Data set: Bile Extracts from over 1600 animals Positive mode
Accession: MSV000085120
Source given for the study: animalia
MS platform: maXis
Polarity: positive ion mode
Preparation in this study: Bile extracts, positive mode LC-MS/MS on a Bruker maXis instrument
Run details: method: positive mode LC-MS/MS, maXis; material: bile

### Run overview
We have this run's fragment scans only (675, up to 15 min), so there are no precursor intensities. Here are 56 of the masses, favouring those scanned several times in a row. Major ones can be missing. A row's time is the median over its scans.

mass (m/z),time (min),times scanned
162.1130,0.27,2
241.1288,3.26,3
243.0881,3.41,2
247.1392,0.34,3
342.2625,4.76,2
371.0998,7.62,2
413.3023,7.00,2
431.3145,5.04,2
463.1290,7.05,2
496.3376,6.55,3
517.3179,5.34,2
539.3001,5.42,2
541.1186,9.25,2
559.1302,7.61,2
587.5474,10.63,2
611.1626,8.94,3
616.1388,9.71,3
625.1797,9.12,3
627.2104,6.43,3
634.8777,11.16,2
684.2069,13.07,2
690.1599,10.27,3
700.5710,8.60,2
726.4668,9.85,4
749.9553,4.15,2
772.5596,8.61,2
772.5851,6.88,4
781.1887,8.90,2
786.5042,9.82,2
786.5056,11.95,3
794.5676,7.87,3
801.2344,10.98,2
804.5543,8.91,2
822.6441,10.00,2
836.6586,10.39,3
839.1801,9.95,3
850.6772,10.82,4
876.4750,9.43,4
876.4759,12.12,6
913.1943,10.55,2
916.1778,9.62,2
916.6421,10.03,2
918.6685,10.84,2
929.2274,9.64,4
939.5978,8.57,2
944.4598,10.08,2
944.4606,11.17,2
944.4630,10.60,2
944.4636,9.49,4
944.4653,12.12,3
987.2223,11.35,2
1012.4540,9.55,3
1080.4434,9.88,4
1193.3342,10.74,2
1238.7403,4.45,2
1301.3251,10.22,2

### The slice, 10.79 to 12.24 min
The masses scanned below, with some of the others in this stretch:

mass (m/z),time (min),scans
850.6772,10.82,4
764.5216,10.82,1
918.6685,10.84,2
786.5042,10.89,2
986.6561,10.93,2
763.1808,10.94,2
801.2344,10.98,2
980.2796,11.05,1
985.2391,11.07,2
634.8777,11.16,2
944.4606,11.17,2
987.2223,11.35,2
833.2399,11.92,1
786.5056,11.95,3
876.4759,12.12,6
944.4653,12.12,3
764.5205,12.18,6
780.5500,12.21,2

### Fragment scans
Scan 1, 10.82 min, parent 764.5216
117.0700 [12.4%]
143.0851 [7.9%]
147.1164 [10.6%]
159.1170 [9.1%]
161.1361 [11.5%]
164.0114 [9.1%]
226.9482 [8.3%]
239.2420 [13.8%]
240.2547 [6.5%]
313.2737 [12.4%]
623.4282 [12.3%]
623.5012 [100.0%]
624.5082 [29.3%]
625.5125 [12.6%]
Fragments are those of a phosphatidylethanolamine. Mass fits PE 38:6, C43H74NO8P, as [M+H]+.
Peak assignments:
- m/z 117.0700 C9H9+
- m/z 143.0851 C11H11+
- m/z 147.1164 C11H15+
- m/z 159.1170 C12H15+
- m/z 164.0114 C4H7NO4P+
- m/z 313.2737 C19H37O3+
- m/z 624.5082 C37H71NO4P+

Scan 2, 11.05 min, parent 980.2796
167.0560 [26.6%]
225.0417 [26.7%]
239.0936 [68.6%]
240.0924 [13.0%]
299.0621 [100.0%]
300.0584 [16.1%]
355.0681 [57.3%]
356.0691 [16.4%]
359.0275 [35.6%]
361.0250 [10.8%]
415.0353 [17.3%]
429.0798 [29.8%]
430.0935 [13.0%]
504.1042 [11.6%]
Likely siloxane background ion.

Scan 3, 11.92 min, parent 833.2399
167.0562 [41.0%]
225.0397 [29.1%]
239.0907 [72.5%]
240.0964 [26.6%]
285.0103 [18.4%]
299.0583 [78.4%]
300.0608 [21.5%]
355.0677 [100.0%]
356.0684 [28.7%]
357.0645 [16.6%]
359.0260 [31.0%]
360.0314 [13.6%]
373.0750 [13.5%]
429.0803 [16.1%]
Likely siloxane background ion. This scan alone may not settle the call.

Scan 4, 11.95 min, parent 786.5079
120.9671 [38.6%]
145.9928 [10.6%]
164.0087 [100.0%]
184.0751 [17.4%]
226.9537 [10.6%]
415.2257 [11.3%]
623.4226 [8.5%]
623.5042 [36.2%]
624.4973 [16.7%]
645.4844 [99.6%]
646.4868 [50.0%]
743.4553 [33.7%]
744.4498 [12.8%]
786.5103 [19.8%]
Composition C43H74NNaO8P+; not identified further.
Peak assignments:
- m/z 164.0087 C2H8NNaO4P+
- m/z 623.4226 C37H61NaO4P+
- m/z 786.5103 C43H74NNaO8P+ (precursor)

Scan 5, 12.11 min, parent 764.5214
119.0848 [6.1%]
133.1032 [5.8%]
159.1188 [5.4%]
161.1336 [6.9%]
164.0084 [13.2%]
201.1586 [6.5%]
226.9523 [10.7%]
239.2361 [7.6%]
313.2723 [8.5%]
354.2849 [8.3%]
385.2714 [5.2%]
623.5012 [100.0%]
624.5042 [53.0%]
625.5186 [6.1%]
Lipid: PE 38:6 (C43H74NO8P, [M+H]+).
Peak assignments:
- m/z 119.0848 C9H11+
- m/z 161.1336 C12H17+
- m/z 239.2361 C16H31O+
- m/z 313.2723 C19H37O3+
- m/z 625.5186 C41H69O4+

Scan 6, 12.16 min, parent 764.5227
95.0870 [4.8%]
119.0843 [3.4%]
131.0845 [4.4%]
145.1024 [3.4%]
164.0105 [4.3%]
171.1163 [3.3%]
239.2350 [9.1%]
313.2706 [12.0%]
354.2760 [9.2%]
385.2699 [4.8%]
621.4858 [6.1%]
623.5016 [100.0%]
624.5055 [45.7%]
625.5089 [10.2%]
Level 3: PE 38:6 | C43H74NO8P | [M+H]+. Sum composition; the individual chains are not resolved.
Peak assignments:
- m/z 95.0870 C7H11+
- m/z 131.0845 C10H11+
- m/z 164.0105 C4H7NO4P+
- m/z 239.2350 C16H31O+
- m/z 354.2760 C17H41NO4P+
- m/z 385.2699 C18H42O6P+

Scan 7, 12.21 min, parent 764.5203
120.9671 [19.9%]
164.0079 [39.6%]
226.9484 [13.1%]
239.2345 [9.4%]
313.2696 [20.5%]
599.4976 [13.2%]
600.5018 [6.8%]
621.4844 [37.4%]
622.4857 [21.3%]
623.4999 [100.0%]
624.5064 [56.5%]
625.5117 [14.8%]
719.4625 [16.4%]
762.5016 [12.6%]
PE 38:6, C43H74NO8P, [M+H]+; phosphatidylethanolamine by its class-specific fragments. Only the total of carbons and double bonds is known.
Peak assignments:
- m/z 600.5018 C38H66NO4+
- m/z 624.5064 C37H71NO4P+
- m/z 719.4625 C41H68O8P+ (loss of C2H7N)

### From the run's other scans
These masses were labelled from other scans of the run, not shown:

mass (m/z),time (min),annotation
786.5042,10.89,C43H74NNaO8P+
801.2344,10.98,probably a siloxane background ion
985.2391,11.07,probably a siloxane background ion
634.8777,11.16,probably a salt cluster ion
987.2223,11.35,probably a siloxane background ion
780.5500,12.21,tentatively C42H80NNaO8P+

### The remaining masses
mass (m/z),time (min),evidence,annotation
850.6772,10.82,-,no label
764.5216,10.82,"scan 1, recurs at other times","PE 38:6, C43H74NO8P [M+H]+ (perhaps background, or a peak's tail)"
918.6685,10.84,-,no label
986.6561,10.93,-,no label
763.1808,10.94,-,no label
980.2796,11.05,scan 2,probably a siloxane background ion
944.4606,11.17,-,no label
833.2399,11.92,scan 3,probably a siloxane background ion
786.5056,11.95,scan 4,C43H74NNaO8P+
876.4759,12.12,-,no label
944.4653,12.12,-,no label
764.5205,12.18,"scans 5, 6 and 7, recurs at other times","PE 38:6, C43H74NO8P [M+H]+ (perhaps background, or a peak's tail)"